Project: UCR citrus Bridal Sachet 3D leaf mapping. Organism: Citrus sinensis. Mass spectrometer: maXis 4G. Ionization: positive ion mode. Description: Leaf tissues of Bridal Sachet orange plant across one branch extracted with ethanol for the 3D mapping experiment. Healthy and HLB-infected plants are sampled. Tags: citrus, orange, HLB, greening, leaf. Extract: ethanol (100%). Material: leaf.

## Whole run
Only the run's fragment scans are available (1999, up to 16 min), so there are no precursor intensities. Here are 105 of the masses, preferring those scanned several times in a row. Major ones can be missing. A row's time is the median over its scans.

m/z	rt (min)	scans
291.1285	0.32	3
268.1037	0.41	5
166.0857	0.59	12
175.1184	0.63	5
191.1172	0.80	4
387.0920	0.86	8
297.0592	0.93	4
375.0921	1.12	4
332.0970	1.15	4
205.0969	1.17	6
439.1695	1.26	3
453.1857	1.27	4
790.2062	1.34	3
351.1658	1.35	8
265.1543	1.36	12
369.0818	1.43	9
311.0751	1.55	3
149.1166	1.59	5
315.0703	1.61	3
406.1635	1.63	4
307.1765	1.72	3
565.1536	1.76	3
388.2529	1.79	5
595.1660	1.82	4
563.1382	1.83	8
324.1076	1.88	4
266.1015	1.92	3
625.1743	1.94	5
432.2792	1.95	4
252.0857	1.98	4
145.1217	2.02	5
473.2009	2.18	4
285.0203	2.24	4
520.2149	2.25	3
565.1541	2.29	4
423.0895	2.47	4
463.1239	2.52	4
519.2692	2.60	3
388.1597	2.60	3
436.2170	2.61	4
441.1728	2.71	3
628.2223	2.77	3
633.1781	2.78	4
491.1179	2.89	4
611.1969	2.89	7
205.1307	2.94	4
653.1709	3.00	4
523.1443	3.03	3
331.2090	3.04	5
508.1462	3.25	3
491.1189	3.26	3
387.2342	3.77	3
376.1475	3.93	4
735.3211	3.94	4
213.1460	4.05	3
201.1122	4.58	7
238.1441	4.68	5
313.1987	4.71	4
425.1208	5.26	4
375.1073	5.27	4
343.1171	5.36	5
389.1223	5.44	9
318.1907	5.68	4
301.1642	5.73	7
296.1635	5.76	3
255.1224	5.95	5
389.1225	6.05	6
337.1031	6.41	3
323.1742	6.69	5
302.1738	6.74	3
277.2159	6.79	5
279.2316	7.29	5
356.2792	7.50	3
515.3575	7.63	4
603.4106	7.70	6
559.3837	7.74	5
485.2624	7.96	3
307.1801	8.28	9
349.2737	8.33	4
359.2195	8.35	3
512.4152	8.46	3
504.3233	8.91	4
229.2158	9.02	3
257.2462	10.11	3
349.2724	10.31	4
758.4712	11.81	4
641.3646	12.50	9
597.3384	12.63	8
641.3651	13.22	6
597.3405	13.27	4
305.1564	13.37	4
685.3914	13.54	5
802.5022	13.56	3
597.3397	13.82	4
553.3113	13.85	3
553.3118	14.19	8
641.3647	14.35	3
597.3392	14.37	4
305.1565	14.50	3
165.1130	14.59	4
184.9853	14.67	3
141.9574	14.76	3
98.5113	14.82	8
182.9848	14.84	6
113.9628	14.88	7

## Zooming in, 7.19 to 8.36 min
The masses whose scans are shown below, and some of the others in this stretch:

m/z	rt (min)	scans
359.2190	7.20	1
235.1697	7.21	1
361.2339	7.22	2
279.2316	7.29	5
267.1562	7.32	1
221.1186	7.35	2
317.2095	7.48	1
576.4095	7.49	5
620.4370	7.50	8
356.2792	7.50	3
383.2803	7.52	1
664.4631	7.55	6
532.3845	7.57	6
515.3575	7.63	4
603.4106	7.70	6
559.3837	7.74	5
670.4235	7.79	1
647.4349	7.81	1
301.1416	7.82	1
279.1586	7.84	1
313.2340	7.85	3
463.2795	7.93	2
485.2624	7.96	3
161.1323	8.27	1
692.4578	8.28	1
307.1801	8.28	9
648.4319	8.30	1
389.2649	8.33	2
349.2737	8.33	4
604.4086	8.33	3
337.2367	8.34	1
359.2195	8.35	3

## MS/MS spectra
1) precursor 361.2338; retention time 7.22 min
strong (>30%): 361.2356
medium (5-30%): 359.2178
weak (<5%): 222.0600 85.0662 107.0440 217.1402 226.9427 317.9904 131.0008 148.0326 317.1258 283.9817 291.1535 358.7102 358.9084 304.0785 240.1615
Best ion formula, uncertain: C20H34NaO4+.

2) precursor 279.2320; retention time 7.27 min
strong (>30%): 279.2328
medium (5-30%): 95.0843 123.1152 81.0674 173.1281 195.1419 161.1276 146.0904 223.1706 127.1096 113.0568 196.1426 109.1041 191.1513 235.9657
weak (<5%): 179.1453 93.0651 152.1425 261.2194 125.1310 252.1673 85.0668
The ion is C18H31O2+.

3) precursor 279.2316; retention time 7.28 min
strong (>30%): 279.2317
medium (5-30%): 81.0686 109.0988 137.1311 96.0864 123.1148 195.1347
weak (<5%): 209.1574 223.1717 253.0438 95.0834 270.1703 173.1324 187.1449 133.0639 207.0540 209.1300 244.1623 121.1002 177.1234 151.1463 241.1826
The ion is C18H31O2+.

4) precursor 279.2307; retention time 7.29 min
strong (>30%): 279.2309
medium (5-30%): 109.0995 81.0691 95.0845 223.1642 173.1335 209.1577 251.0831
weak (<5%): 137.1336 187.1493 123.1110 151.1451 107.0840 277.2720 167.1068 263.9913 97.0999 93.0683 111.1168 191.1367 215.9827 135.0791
The ion is C18H31O2+. A better scan would help confirm this.

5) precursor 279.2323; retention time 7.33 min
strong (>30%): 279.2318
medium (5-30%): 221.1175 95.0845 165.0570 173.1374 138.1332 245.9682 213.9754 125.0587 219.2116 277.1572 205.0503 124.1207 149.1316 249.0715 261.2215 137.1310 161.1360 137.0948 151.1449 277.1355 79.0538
Best ion formula, uncertain: C18H31O2+.

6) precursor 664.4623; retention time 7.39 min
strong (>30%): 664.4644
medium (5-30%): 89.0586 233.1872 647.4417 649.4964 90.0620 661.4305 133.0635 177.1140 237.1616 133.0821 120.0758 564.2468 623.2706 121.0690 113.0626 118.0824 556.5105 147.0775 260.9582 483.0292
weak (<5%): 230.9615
Best ion formula, uncertain: C34H66NO11+.

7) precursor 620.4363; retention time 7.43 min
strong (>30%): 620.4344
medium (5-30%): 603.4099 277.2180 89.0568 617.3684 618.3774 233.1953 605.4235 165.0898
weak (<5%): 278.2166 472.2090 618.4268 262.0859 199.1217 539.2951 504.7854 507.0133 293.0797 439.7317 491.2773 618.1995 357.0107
The ion is C32H62NO10+. A better scan would help confirm this.

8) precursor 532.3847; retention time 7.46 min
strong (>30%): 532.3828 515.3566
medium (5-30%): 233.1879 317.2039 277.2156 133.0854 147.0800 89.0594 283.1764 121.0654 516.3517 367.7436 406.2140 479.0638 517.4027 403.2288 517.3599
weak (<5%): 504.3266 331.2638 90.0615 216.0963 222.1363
Tentatively CC(C)(C)CC(C)(C)c1ccc(OCCOCCOCCOCCOCCOCCOCCO)cc1 (C28H50O8, [M+NH4]+). Likely class: Benzene and substituted derivatives. A better scan would help confirm this.
Assigned peaks:
- 532.3828 C28H54NO8+ precursor
- 516.3517 C27H50NO8+ (CH4 lost)
- 515.3566 C28H51O8+ (NH3 lost)
- 283.1764 C12H27O7+
- 277.2156 C18H29O2+
- 147.0800 C10H11O+
- 121.0654 C8H9O+
Candidates for C28H50O8 [M+NH4]+, with the chance of each:
- CC(C)(C)CC(C)(C)c1ccc(OCCOCCOCCOCCOCCOCCOCCO)cc1, p=61%
- CCCCCCCCc1ccc(OCCOCCOCCOCCOCCOCCOCCO)cc1, p=3%
- something else, p=36%

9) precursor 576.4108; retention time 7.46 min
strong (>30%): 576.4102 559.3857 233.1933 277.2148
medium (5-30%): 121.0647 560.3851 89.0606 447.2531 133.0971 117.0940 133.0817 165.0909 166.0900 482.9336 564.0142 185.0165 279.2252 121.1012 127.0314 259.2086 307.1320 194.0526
The ion is C30H58NO9+. A better scan would help confirm this.

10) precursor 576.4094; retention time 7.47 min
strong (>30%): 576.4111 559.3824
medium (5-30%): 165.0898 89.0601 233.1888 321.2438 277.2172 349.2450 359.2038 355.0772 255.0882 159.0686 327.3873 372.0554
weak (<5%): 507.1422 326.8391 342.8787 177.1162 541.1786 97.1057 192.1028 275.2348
Best ion formula, uncertain: C30H58NO9+. A better scan would help confirm this.
Assigned peaks:
- 576.4111 C30H58NO9+ precursor
- 559.3824 C30H55O9+ (NH3 lost)
- 359.2038 C18H31O7+
- 277.2172 C18H29O2+
- 275.2348 C19H31O+
- 233.1888 C16H25O+
- 192.1028 C11H14NO2+
- 165.0898 C10H13O2+
- 159.0686 C10H9NO+•
- 89.0601 C4H9O2+
Candidates for C30H54O9 [M+NH4]+, with the chance of each:
- CCCCCCCCc1ccc(OCCOCCOCCOCCOCCOCCOCCOCCO)cc1, p=11%
- something else, p=89%

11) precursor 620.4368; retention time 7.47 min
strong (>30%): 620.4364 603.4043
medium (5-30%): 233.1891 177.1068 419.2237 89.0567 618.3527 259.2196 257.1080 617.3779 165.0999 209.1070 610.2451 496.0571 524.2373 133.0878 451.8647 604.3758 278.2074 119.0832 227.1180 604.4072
Best ion formula, uncertain: C32H62NO10+.

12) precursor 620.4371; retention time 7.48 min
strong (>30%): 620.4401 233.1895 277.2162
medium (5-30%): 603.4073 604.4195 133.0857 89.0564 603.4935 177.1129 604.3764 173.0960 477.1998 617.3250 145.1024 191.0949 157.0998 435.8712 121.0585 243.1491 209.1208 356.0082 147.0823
Best ion formula, uncertain: C32H62NO10+.

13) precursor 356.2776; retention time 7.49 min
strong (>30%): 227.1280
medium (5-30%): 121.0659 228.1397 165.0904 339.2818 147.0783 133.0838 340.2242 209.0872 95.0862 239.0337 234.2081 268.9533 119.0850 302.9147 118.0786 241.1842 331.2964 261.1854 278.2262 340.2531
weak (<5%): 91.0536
Best ion formula, uncertain: C20H38NO4+.
Assigned peaks:
- 261.1854 C17H25O2+
- 227.1280 C12H19O4+
- 165.0904 C10H13O2+
- 119.0850 C9H11+
- 95.0862 C7H11+
- 91.0536 C7H7+

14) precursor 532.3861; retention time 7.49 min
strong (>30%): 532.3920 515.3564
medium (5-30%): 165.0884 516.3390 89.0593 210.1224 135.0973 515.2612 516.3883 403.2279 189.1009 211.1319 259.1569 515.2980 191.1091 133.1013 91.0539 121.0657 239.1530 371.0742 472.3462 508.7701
Small ions: 133.1013 C10H13+, 121.0657 C8H9O+, 91.0539 C7H7+, 89.0593 C4H9O2+. No confident formula. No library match.

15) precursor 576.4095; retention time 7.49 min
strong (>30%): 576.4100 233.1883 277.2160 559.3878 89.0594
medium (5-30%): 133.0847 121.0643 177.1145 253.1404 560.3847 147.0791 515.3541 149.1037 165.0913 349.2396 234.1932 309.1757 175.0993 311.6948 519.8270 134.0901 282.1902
Best ion formula, uncertain: C30H58NO9+.
Assigned peaks:
- 576.4100 C30H58NO9+ precursor
- 515.3541 C28H51O8+ (C2H7NO lost)
- 282.1902 C12H28NO6+
- 277.2160 C18H29O2+
- 233.1883 C16H25O+
- 177.1145 C11H15NO+•
- 175.0993 C11H13NO+•
- 165.0913 C10H13O2+
- 133.0847 C6H13O3+
- 121.0643 C8H9O+
- 89.0594 C4H9O2+

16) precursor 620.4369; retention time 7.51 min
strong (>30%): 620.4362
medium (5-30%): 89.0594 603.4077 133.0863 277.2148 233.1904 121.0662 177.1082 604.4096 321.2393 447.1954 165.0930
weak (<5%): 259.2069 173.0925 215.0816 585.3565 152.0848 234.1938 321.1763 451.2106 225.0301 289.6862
Ion C32H62NO10+, likely [M+NH4]+ of C32H58O10; structure open.

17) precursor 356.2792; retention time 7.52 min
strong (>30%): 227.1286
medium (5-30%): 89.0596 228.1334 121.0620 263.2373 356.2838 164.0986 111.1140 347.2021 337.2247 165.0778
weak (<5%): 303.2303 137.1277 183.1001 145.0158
Tentatively CC(C)(C)CC(C)(C)c1ccc(OCCOCCOCCO)cc1 or a related isomer (C20H34O4, [M+NH4]+).
Assigned peaks:
- 303.2303 C20H31O2+ (2 H2O + NH3 lost)
- 263.2373 C18H31O+ (C2H7NO3 lost)
- 227.1286 C12H19O4+
- 183.1001 C10H15O3+
Candidates for C20H34O4 [M+NH4]+, with the chance of each:
- CC(C)(C)CC(C)(C)c1ccc(OCCOCCOCCO)cc1, p=36%
- CCCCCC(C)(C)c1ccc(OCCOCCOCCO)cc1, p=3%
- something else, p=61%

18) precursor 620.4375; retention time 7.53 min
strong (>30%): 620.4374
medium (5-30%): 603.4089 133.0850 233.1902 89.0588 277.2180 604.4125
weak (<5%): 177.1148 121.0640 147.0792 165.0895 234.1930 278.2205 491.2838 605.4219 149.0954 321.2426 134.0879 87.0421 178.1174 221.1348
Tentatively Igepal CA, CC(C)(C)CC(C)(C)c1ccc(OCCOCCOCCOCCOCCOCCOCCOCCOCCO)cc1 (C32H58O10, [M+NH4]+). Likely class: Benzene and substituted derivatives.
Assigned peaks:
- 620.4374 C32H62NO10+ precursor
- 603.4089 C32H59O10+ (NH3 lost)
- 491.2838 C24H43O10+
- 321.2426 C20H33O3+
- 233.1902 C16H25O+
- 177.1148 C11H15NO+•
- 149.0954 C10H13O+
- 147.0792 C10H11O+
- 133.0850 C6H13O3+
- 121.0640 C8H9O+
- 89.0588 C4H9O2+
Candidates for C32H58O10 [M+NH4]+, with the chance of each:
- Igepal CA, CC(C)(C)CC(C)(C)c1ccc(OCCOCCOCCOCCOCCOCCOCCOCCOCCO)cc1, p=60%
- CCCCCCCCc1ccc(OCCOCCOCCOCCOCCOCCOCCOCCOCCO)cc1, p=13%
- something else, p=27%

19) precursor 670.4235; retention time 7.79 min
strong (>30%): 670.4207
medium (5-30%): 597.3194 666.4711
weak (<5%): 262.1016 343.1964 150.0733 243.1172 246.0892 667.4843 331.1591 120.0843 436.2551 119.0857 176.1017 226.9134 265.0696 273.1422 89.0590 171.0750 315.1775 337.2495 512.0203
Small ions: 119.0857 C9H11+, 89.0590 C4H9O2+. No confident formula. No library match.

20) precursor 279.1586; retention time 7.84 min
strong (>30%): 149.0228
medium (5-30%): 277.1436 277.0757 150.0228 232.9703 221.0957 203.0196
Ion C16H23O4+, likely [M+H]+ of C16H22O4; structure open. Likely class: Benzene and substituted derivatives.
Assigned peaks:
- 149.0228 C8H5O3+
Candidates for C16H22O4 [M+H]+, with the chance of each:
- Diisobutyl phthalate, CC(C)COC(=O)c1ccccc1C(=O)OCC(C)C, p=20%
- Octyl hydrogen phthalate, CCCCCCCCOC(=O)c1ccccc1C(=O)O, p=5%
- Dibutyl phthalate, CCCCOC(=O)c1ccccc1C(=O)OCCCC, p=4%
- something else, p=71%

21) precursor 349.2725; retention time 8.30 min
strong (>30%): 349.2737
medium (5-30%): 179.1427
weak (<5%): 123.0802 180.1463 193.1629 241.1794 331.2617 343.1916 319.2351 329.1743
Ion C22H37O3+, likely [M+H]+ of C22H36O3; structure open.
Assigned peaks:
- 349.2737 C22H37O3+ precursor
- 331.2617 C22H35O2+ (H2O lost)
- 241.1794 C14H25O3+
- 179.1427 C12H19O+
- 123.0802 C8H11O+
Candidates for C22H36O3 [M+H]+, with the chance of each:
- 12,15-Epoxy-13,14-dimethyleicosa-10,12,14-trienoic acid, CCCCCc1oc(C=CCCCCCCCCC(=O)O)c(C)c1C, p=50%
- 10-(4-octylfuran-3-yl)dec-8-enoic acid, CCCCCCCCc1cocc1CC=CCCCCCCC(=O)O, p=4%
- something else, p=46%

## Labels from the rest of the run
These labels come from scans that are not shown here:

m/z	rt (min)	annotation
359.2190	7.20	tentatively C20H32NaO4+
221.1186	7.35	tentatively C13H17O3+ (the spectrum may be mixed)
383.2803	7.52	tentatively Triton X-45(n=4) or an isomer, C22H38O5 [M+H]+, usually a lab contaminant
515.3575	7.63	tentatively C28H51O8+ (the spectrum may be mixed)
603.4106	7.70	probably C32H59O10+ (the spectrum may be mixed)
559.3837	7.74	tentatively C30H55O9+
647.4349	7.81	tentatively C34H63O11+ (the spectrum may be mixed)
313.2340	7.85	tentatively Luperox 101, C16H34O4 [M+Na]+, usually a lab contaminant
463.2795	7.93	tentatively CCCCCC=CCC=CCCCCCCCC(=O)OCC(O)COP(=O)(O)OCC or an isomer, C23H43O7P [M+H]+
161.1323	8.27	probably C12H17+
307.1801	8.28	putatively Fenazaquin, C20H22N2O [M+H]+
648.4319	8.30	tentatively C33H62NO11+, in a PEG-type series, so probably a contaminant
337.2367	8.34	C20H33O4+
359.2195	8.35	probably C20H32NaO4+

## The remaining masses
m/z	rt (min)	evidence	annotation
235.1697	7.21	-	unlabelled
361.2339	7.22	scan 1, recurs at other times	tentatively C20H34NaO4+ (perhaps background, or a peak's tail)
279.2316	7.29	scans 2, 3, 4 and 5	probably C18H31O2+
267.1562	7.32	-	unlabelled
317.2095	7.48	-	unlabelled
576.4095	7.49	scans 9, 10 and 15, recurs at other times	probably C30H58NO9+ (perhaps background, or a peak's tail)
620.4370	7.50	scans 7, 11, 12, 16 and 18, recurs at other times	tentatively Igepal CA, C32H58O10 [M+NH4]+, usually a lab contaminant (perhaps background, or a peak's tail)
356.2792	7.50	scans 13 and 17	tentatively CC(C)(C)CC(C)(C)c1ccc(OCCOCCOCCO)cc1 or an isomer, C20H34O4 [M+NH4]+, usually a lab contaminant
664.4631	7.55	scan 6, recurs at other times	tentatively C34H66NO11+ (perhaps background, or a peak's tail)
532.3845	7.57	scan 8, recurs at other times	tentatively CC(C)(C)CC(C)(C)c1ccc(OCCOCCOCCOCCOCCOCCOCCO)cc1, C28H50O8 [M+NH4]+, usually a lab contaminant (perhaps background, or a peak's tail)
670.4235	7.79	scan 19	unlabelled
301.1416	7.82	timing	probably [M+Na]+ of the molecule that gives 279.1586 (C16H22O4)
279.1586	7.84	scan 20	probably C16H22O4 [M+H]+
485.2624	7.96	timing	probably [M+Na]+ of the molecule that gives 463.2795 (tentatively CCCCCC=CCC=CCCCCCCCC(=O)OCC(O)COP(=O)(O)OCC or an isomer)
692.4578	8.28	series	probably a PEG-type polymer or detergent, one of a series with steps of C2H4O
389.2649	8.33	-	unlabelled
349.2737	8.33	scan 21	probably C22H36O3 [M+H]+
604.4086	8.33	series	probably a PEG-type polymer or detergent, one of a series with steps of C2H4O

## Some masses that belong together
- At 7.84 min, 2 masses probably come from one molecule, C16H22O4: 279.1586 [M+H]+ and 301.1416 [M+Na]+.
- At 7.93 min, 2 masses probably come from one molecule, tentatively CCCCCC=CCC=CCCCCCCCC(=O)OCC(O)COP(=O)(O)OCC or an isomer (C23H43O7P): 463.2795 [M+H]+ and 485.2624 [M+Na]+.